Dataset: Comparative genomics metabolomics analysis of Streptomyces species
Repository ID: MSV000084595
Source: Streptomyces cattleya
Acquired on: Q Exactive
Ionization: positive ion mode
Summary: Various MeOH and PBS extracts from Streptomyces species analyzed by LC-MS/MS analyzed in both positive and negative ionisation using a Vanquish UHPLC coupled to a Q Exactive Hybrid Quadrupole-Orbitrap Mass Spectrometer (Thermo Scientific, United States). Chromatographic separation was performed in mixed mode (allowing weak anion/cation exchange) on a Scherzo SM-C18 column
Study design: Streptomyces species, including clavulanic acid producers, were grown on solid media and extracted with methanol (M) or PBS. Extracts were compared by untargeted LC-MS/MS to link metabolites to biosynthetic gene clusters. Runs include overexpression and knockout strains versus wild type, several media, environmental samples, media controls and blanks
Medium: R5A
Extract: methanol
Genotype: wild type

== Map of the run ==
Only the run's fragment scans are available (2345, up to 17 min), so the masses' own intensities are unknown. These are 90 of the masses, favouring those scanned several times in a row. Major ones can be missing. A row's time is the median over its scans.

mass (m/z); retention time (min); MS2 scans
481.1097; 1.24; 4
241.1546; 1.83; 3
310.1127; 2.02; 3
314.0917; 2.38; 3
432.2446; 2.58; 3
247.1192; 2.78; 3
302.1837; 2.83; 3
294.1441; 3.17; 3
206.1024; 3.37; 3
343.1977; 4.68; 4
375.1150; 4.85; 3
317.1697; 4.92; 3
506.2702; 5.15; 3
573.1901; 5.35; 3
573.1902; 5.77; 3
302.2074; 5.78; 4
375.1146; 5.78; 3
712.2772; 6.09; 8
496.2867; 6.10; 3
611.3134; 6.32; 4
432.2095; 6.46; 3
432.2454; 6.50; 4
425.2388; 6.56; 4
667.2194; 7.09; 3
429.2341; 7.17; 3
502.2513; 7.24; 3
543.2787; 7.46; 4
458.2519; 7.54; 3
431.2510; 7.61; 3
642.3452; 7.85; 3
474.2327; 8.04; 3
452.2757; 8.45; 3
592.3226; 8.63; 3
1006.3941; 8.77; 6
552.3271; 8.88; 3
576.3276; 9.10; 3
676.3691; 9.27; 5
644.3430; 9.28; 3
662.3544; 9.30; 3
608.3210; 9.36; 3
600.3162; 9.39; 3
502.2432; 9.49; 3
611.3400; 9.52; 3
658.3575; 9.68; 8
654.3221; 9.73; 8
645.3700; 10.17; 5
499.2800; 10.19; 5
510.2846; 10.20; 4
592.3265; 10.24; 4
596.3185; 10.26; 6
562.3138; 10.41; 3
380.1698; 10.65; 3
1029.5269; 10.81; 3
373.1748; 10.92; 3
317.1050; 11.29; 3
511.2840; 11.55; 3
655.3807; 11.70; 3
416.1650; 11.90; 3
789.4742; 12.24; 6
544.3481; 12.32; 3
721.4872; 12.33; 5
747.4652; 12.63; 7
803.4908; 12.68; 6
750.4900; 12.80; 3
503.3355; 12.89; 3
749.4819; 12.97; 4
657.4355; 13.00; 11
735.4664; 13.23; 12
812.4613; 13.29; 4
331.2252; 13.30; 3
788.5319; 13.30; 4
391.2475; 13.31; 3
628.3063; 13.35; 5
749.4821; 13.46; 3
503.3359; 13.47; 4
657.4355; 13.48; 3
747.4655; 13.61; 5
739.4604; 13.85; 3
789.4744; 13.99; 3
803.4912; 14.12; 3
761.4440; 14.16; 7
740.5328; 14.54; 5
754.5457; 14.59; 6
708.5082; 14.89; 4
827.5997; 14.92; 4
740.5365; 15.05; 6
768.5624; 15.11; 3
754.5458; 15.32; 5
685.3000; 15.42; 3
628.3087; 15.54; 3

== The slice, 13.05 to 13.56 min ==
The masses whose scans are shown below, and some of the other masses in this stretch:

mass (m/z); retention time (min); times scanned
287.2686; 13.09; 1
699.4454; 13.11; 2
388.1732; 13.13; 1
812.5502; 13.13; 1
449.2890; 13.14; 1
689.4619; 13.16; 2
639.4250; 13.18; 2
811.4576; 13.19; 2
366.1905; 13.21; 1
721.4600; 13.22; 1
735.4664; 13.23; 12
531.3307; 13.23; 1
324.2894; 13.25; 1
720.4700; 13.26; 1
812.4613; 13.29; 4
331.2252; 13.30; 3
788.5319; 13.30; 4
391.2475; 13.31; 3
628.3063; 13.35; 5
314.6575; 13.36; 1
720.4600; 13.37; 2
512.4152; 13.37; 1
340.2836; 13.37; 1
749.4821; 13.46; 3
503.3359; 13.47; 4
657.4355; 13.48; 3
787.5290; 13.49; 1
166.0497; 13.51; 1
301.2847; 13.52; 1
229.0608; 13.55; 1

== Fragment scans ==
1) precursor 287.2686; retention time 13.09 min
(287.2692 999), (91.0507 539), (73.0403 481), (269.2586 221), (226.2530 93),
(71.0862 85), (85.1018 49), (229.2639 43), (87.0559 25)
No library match. No formula scored well. Neutral losses: H2O to 269.2586. Small ions: 85.1018 C6H13+.

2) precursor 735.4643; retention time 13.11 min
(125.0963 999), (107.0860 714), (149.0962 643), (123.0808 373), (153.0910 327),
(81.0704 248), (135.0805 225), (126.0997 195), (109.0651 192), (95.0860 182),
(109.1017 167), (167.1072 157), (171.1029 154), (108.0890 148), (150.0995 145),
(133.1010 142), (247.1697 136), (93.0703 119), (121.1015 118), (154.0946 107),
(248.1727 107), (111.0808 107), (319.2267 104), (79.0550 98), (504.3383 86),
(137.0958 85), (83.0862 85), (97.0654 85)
Ion C41H67O11+, likely [M+H]+ of C41H66O11; structure open.
Annotated peaks:
  79.0550: C6H7+
  81.0704: C6H9+
  83.0862: C6H11+
  93.0703: C7H9+
  95.0860: C7H11+
  97.0654: C6H9O+
  107.0860: C8H11+
  109.0651: C7H9O+
  109.1017: C8H13+
  111.0808: C7H11O+
  121.1015: C9H13+
  123.0808: C8H11O+
  125.0963: C8H13O+
  133.1010: C10H13+
  135.0805: C9H11O+
  137.0958: C9H13O+
  149.0962: C10H13O+
  153.0910: C9H13O2+
  167.1072: C10H15O2+
  247.1697: C16H23O2+
  319.2267: C20H31O3+

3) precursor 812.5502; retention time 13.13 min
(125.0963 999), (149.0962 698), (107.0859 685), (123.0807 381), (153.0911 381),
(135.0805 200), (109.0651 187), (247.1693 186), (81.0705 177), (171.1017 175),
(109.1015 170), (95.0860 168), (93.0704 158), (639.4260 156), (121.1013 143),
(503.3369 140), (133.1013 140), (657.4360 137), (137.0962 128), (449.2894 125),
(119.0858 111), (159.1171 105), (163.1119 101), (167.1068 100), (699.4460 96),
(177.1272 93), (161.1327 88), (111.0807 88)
Tentatively COC(=O)C(C)C1OC(CC2CC(OC)C(C)C3(O2)OC(C)(C2CCC(C)(C4OC(C5OC(COC(C)=O)(OC)C(C)CC5C)CC4C)O2)CC3C)CCC1C or a related isomer (C44H74O12, [M+NH4]+).
Annotated peaks:
  81.0705: C6H9+
  93.0704: C7H9+
  95.0860: C7H11+
  107.0859: C8H11+
  109.0651: C7H9O+
  109.1015: C8H13+
  111.0807: C7H11O+
  119.0858: C9H11+
  121.1013: C9H13+
  123.0807: C8H11O+
  125.0963: C8H13O+
  133.1013: C10H13+
  135.0805: C9H11O+
  137.0962: C9H13O+
  149.0962: C10H13O+
  153.0911: C9H13O2+
  159.1171: C12H15+
  161.1327: C12H17+
  163.1119: C11H15O+
  167.1068: C10H15O2+
  171.1017: C9H15O3+
  177.1272: C12H17O+
  247.1693: C16H23O2+
  449.2894: C26H41O6+
  503.3369: C30H47O6+
  699.4460: C41H63O9+
Possible structures for C44H74O12 [M+NH4]+ (probability):
  COC(=O)C(C)C1OC(CC2CC(OC)C(C)C3(O2)OC(C)(C2CCC(C)(C4OC(C5OC(COC(C)=O)(OC)C(C)CC5C)CC4C)O2)CC3C)CCC1C (17%)
  COC1CC(CC2CCC(C)C(C(C)C(=O)O)O2)OC2(OC(C)(C3CCC(C)(C4OC(C5OC(O)(COC(=O)C(C)C)C(C)CC5C)CC4C)O3)CC2C)C1C (6%)
  not listed (77%)

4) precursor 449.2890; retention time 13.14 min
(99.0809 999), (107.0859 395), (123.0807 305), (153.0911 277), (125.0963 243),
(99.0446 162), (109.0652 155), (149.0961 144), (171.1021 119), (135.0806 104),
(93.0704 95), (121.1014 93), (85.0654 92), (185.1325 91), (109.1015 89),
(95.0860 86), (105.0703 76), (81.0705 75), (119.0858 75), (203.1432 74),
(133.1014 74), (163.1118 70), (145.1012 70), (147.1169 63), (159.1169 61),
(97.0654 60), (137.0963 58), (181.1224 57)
The ion is best explained as C26H41O6+.
Annotated peaks:
  81.0705: C6H9+
  85.0654: C5H9O+
  93.0704: C7H9+
  95.0860: C7H11+
  97.0654: C6H9O+
  99.0446: C5H7O2+
  99.0809: C6H11O+
  105.0703: C8H9+
  107.0859: C8H11+
  109.0652: C7H9O+
  109.1015: C8H13+
  119.0858: C9H11+
  121.1014: C9H13+
  123.0807: C8H11O+
  125.0963: C8H13O+
  133.1014: C10H13+
  135.0806: C9H11O+
  137.0963: C9H13O+
  145.1012: C11H13+
  147.1169: C11H15+
  149.0961: C10H13O+
  153.0911: C9H13O2+
  159.1169: C12H15+
  163.1118: C11H15O+
  171.1021: C9H15O3+
  181.1224: C11H17O2+
  185.1325: C14H17+
  203.1432: C14H19O+

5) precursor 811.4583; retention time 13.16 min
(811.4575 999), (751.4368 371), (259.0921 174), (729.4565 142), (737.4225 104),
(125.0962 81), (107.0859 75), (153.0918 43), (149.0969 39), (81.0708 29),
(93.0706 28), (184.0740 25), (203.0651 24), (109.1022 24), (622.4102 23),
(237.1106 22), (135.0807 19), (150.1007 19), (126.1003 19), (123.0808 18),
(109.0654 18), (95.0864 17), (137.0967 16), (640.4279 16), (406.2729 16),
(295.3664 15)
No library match. No formula scored well. Small ions: 153.0918 C9H13O2+, 135.0807 C9H11O+, 125.0962 C8H13O+, 107.0859 C8H11+.

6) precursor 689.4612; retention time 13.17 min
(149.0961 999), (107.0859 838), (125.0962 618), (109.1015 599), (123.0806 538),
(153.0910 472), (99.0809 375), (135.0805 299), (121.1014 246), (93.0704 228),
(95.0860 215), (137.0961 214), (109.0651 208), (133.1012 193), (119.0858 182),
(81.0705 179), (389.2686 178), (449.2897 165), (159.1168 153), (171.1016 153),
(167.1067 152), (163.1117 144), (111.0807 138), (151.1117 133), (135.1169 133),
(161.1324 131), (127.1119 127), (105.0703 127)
The ion is C40H65O9+.
Annotated peaks:
  81.0705: C6H9+
  93.0704: C7H9+
  95.0860: C7H11+
  99.0809: C6H11O+
  105.0703: C8H9+
  107.0859: C8H11+
  109.0651: C7H9O+
  109.1015: C8H13+
  111.0807: C7H11O+
  119.0858: C9H11+
  121.1014: C9H13+
  123.0806: C8H11O+
  125.0962: C8H13O+
  127.1119: C8H15O+
  133.1012: C10H13+
  135.0805: C9H11O+
  135.1169: C10H15+
  137.0961: C9H13O+
  149.0961: C10H13O+
  151.1117: C10H15O+
  153.0910: C9H13O2+
  159.1168: C12H15+
  161.1324: C12H17+
  163.1117: C11H15O+
  167.1067: C10H15O2+
  171.1016: C9H15O3+
  389.2686: C24H37O4+
  449.2897: C26H41O6+
Possible structures (probability):
  Nigericin, COC1CC(CC2CCC(C)C(C(C)C(=O)O)O2)OC2(OC(C)(C3CCC(C)(C4OC(C5OC(O)(CO)C(C)CC5C)CC4C)O3)CC2C)C1C as [M+H-2H2O]+ (29%)
  COC1CC(CC2CCC(C)C(C(C)C(=O)O)O2)OC2(OC(C)(C3CCC(C)(C4OC(C5OC(C=O)C(C)CC5C)CC4C)O3)CC2C)C1C as [M+H-H2O]+ (5%)
  not listed (66%)

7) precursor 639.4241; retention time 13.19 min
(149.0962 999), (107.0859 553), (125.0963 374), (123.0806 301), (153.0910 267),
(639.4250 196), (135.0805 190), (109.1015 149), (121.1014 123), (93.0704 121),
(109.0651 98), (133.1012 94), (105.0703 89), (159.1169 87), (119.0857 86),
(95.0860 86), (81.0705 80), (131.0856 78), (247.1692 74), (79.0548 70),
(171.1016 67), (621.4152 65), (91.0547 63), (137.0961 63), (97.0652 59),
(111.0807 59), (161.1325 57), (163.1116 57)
Ion formula probably C39H59O7+. Another ion of the same compound would help confirm this.
Annotated peaks:
  79.0548: C6H7+
  81.0705: C6H9+
  91.0547: C7H7+
  93.0704: C7H9+
  95.0860: C7H11+
  97.0652: C6H9O+
  105.0703: C8H9+
  107.0859: C8H11+
  109.0651: C7H9O+
  109.1015: C8H13+
  111.0807: C7H11O+
  119.0857: C9H11+
  121.1014: C9H13+
  123.0806: C8H11O+
  125.0963: C8H13O+
  131.0856: C10H11+
  133.1012: C10H13+
  135.0805: C9H11O+
  137.0961: C9H13O+
  149.0962: C10H13O+
  153.0910: C9H13O2+
  159.1169: C12H15+
  161.1325: C12H17+
  163.1116: C11H15O+
  171.1016: C9H15O3+
  247.1692: C16H23O2+
  621.4152: C39H57O6+ loss of H2O
  639.4250: C39H59O7+ precursor

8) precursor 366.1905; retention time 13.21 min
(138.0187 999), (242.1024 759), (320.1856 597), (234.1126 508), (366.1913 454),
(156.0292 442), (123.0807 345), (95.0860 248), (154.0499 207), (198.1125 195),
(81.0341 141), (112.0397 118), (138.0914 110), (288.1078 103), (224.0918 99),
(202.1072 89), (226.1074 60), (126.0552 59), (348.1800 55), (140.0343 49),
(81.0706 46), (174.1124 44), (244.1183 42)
Ion C19H28NO6+, likely [M+H]+ of C19H27NO6; structure open.
Annotated peaks:
  81.0341: C5H5O+
  81.0706: C6H9+
  95.0860: C7H11+
  112.0397: C5H6NO2+
  123.0807: C8H11O+
  126.0552: C6H8NO2+
  138.0187: C6H4NO3+
  138.0914: C8H12NO+
  140.0343: C6H6NO3+
  154.0499: C7H8NO3+
  156.0292: C6H6NO4+
  174.1124: C8H16NO3+
  198.1125: C10H16NO3+
  202.1072: C9H16NO4+
  224.0918: C11H14NO4+
  226.1074: C11H16NO4+
  234.1126: C13H16NO3+
  242.1024: C11H16NO5+
  244.1183: C11H18NO5+
  320.1856: C18H26NO4+ loss of CH2O2
  366.1913: C19H28NO6+ precursor
Possible structures for C19H27NO6 [M+H]+ (probability):
  Harzianic acid, CCCC=CC=CC(O)=C1C(=O)C(CC(O)(C(=O)O)C(C)C)N(C)C1=O (45%)
  not listed (55%)

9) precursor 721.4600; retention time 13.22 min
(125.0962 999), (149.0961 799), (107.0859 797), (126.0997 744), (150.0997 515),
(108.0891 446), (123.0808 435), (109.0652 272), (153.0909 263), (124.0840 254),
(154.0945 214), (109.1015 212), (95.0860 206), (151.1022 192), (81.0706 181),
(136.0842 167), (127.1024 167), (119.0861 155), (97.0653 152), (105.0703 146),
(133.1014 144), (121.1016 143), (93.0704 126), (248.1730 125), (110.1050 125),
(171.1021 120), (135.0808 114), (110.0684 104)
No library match. Tentative formulas, best first: C44H66O6P+, score 0.15. Small ions: 171.1021 C9H15O3+, 149.0961 C10H13O+, 135.0808 C9H11O+, 133.1014 C10H13+, 125.0962 C8H13O+, 123.0808 C8H11O+, 121.1016 C9H13+, 119.0861 C9H11+, 109.1015 C8H13+, 109.0652 C7H9O+, 107.0859 C8H11+, 105.0703 C8H9+, 97.0653 C6H9O+, 95.0860 C7H11+, 93.0704 C7H9+.

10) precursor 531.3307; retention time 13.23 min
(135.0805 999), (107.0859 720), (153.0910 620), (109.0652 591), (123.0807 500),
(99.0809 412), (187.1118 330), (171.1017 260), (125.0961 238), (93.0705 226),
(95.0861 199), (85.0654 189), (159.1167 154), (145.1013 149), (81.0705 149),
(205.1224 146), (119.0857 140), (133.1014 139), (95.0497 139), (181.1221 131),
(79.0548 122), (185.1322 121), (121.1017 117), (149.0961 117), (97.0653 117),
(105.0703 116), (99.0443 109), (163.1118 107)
Ion formula probably C31H47O7+.
Annotated peaks:
  79.0548: C6H7+
  81.0705: C6H9+
  85.0654: C5H9O+
  93.0705: C7H9+
  95.0497: C6H7O+
  95.0861: C7H11+
  97.0653: C6H9O+
  99.0443: C5H7O2+
  99.0809: C6H11O+
  105.0703: C8H9+
  107.0859: C8H11+
  109.0652: C7H9O+
  119.0857: C9H11+
  121.1017: C9H13+
  123.0807: C8H11O+
  125.0961: C8H13O+
  133.1014: C10H13+
  135.0805: C9H11O+
  145.1013: C11H13+
  149.0961: C10H13O+
  153.0910: C9H13O2+
  159.1167: C12H15+
  163.1118: C11H15O+
  171.1017: C9H15O3+
  181.1221: C11H17O2+
  185.1322: C14H17+
  187.1118: C13H15O+
  205.1224: C13H17O2+

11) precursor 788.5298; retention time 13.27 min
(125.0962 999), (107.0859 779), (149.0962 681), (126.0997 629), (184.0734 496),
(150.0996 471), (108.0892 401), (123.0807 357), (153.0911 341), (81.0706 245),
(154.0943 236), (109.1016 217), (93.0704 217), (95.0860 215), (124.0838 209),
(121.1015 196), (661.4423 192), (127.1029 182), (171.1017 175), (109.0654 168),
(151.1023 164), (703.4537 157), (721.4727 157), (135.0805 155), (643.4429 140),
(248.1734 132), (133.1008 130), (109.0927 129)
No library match. No formula scored well. Small ions: 171.1017 C9H15O3+, 149.0962 C10H13O+, 135.0805 C9H11O+, 125.0962 C8H13O+, 123.0807 C8H11O+, 121.1015 C9H13+, 109.1016 C8H13+, 109.0654 C7H9O+, 107.0859 C8H11+, 95.0860 C7H11+, 93.0704 C7H9+.

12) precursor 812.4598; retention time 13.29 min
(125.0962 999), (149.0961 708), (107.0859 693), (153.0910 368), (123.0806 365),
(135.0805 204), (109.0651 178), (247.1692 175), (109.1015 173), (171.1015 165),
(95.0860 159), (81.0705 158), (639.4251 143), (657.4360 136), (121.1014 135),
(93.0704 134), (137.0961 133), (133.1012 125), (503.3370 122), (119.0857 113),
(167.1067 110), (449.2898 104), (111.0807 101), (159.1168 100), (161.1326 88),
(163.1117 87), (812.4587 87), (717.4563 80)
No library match. No formula scored well. Small ions: 171.1015 C9H15O3+, 163.1117 C11H15O+, 161.1326 C12H17+, 159.1168 C12H15+, 149.0961 C10H13O+, 137.0961 C9H13O+, 135.0805 C9H11O+, 133.1012 C10H13+, 125.0962 C8H13O+, 123.0806 C8H11O+, 121.1014 C9H13+, 119.0857 C9H11+, 111.0807 C7H11O+, 109.1015 C8H13+, 109.0651 C7H9O+, 107.0859 C8H11+, 95.0860 C7H11+, 93.0704 C7H9+, 81.0705 C6H9+.

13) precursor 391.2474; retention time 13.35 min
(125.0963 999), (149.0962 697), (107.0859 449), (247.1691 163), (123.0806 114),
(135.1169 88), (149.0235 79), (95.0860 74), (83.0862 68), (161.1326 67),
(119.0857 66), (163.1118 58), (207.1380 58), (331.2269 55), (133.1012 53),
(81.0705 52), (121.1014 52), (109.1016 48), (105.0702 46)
Ion formula probably C23H35O5+.
Annotated peaks:
  81.0705: C6H9+
  83.0862: C6H11+
  95.0860: C7H11+
  105.0702: C8H9+
  107.0859: C8H11+
  109.1016: C8H13+
  119.0857: C9H11+
  121.1014: C9H13+
  123.0806: C8H11O+
  125.0963: C8H13O+
  133.1012: C10H13+
  135.1169: C10H15+
  149.0235: C8H5O3+
  149.0962: C10H13O+
  161.1326: C12H17+
  163.1118: C11H15O+
  207.1380: C13H19O2+
  247.1691: C16H23O2+
  331.2269: C21H31O3+ loss of C2H4O2

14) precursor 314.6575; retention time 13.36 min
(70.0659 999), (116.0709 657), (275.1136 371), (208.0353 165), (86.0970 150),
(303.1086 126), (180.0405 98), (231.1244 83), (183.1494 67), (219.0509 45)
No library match. No formula scored well. Small ions: 86.0970 C5H12N+.

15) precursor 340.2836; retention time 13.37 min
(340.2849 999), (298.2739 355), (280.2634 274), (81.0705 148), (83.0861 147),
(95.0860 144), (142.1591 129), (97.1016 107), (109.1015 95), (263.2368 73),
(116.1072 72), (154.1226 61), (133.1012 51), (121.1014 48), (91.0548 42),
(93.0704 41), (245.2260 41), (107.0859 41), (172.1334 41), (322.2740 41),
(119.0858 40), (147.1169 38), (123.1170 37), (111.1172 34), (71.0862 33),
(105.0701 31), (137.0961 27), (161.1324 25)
The ion is C20H38NO3+.
Annotated peaks:
  71.0862: C5H11+
  81.0705: C6H9+
  83.0861: C6H11+
  91.0548: C7H7+
  93.0704: C7H9+
  95.0860: C7H11+
  97.1016: C7H13+
  105.0701: C8H9+
  107.0859: C8H11+
  109.1015: C8H13+
  111.1172: C8H15+
  116.1072: C6H14NO+
  119.0858: C9H11+
  121.1014: C9H13+
  123.1170: C9H15+
  133.1012: C10H13+
  137.0961: C9H13O+
  142.1591: C9H20N+
  147.1169: C11H15+
  154.1226: C9H16NO+
  161.1324: C12H17+
  172.1334: C9H18NO2+
  245.2260: C18H29+
  263.2368: C18H31O+ loss of C2H7NO2
  280.2634: C18H34NO+ loss of C2H4O2
  298.2739: C18H36NO2+ loss of C2H2O
  322.2740: C20H36NO2+ loss of H2O
  340.2849: C20H38NO3+ precursor

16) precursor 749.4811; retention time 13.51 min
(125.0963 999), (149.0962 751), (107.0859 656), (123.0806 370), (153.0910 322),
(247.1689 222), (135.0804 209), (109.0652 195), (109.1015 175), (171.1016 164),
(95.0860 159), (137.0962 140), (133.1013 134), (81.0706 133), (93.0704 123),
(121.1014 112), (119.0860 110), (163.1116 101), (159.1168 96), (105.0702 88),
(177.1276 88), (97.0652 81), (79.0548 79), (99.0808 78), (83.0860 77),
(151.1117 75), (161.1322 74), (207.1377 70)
The ion is C42H69O11+.
Annotated peaks:
  79.0548: C6H7+
  81.0706: C6H9+
  83.0860: C6H11+
  93.0704: C7H9+
  95.0860: C7H11+
  97.0652: C6H9O+
  99.0808: C6H11O+
  105.0702: C8H9+
  107.0859: C8H11+
  109.0652: C7H9O+
  109.1015: C8H13+
  119.0860: C9H11+
  121.1014: C9H13+
  123.0806: C8H11O+
  125.0963: C8H13O+
  133.1013: C10H13+
  135.0804: C9H11O+
  137.0962: C9H13O+
  149.0962: C10H13O+
  151.1117: C10H15O+
  153.0910: C9H13O2+
  159.1168: C12H15+
  161.1322: C12H17+
  163.1116: C11H15O+
  171.1016: C9H15O3+
  177.1276: C12H17O+
  207.1377: C13H19O2+
  247.1689: C16H23O2+

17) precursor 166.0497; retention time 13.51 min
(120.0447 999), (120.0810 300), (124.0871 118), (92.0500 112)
Ion C8H8NO3+, likely [M+H]+ of C8H7NO3; structure open.
Annotated peaks:
  92.0500: C6H6N+ loss of C2H2O3
  120.0447: C7H6NO+ loss of CH2O2

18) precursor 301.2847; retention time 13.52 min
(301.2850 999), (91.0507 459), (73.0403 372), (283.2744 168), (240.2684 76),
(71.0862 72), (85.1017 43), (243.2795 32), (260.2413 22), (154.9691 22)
Ion C17H37N2O2+, likely [M+H]+ of C17H36N2O2; structure open.
Annotated peaks:
  71.0862: C5H11+
  73.0403: C2H5N2O+
  85.1017: C6H13+
  91.0507: C2H7N2O2+
  240.2684: C16H34N+ loss of CH3NO2
  243.2795: C15H35N2+ loss of C2H2O2
  283.2744: C17H35N2O+ loss of H2O
  301.2850: C17H37N2O2+ precursor

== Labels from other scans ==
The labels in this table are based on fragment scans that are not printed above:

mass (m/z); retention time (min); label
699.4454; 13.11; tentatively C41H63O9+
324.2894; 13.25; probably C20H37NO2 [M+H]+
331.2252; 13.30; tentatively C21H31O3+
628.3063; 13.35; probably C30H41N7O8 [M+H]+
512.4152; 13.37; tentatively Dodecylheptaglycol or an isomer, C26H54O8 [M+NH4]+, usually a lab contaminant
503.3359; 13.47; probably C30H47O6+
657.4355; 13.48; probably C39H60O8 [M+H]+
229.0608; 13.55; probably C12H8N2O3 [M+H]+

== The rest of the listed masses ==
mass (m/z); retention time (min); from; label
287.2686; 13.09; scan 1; unknown
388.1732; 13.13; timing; probably [M+Na]+ of the molecule that gives 366.1905 (C19H27NO6)
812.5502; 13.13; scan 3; tentatively COC(=O)C(C)C1OC(CC2CC(OC)C(C)C3(O2)OC(C)(C2CCC(C)(C4OC(C5OC(COC(C)=O)(OC)C(C)CC5C)CC4C)O2)CC3C)CCC1C or an isomer, C44H74O12 [M+NH4]+
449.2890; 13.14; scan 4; C26H41O6+
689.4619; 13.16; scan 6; C40H65O9+
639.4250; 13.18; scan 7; tentatively C39H59O7+
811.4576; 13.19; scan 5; unknown
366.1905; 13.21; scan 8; probably C19H27NO6 [M+H]+
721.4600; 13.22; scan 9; unknown
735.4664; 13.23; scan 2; probably C41H66O11 [M+H]+
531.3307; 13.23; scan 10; tentatively C31H47O7+
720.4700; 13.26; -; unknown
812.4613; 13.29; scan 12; unknown
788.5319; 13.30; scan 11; unknown
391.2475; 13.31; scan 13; tentatively C23H35O5+
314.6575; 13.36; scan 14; unknown
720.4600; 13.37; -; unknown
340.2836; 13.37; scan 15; C20H38NO3+
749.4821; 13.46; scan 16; C42H69O11+
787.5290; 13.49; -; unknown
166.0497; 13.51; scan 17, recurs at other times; probably C8H7NO3 [M+H]+ (perhaps background, or a peak's tail)
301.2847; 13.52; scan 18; probably C17H36N2O2 [M+H]+

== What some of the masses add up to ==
- At 13.21 min, 2 masses probably come from one molecule, C19H27NO6: 366.1905 [M+H]+ and 388.1732 [M+Na]+.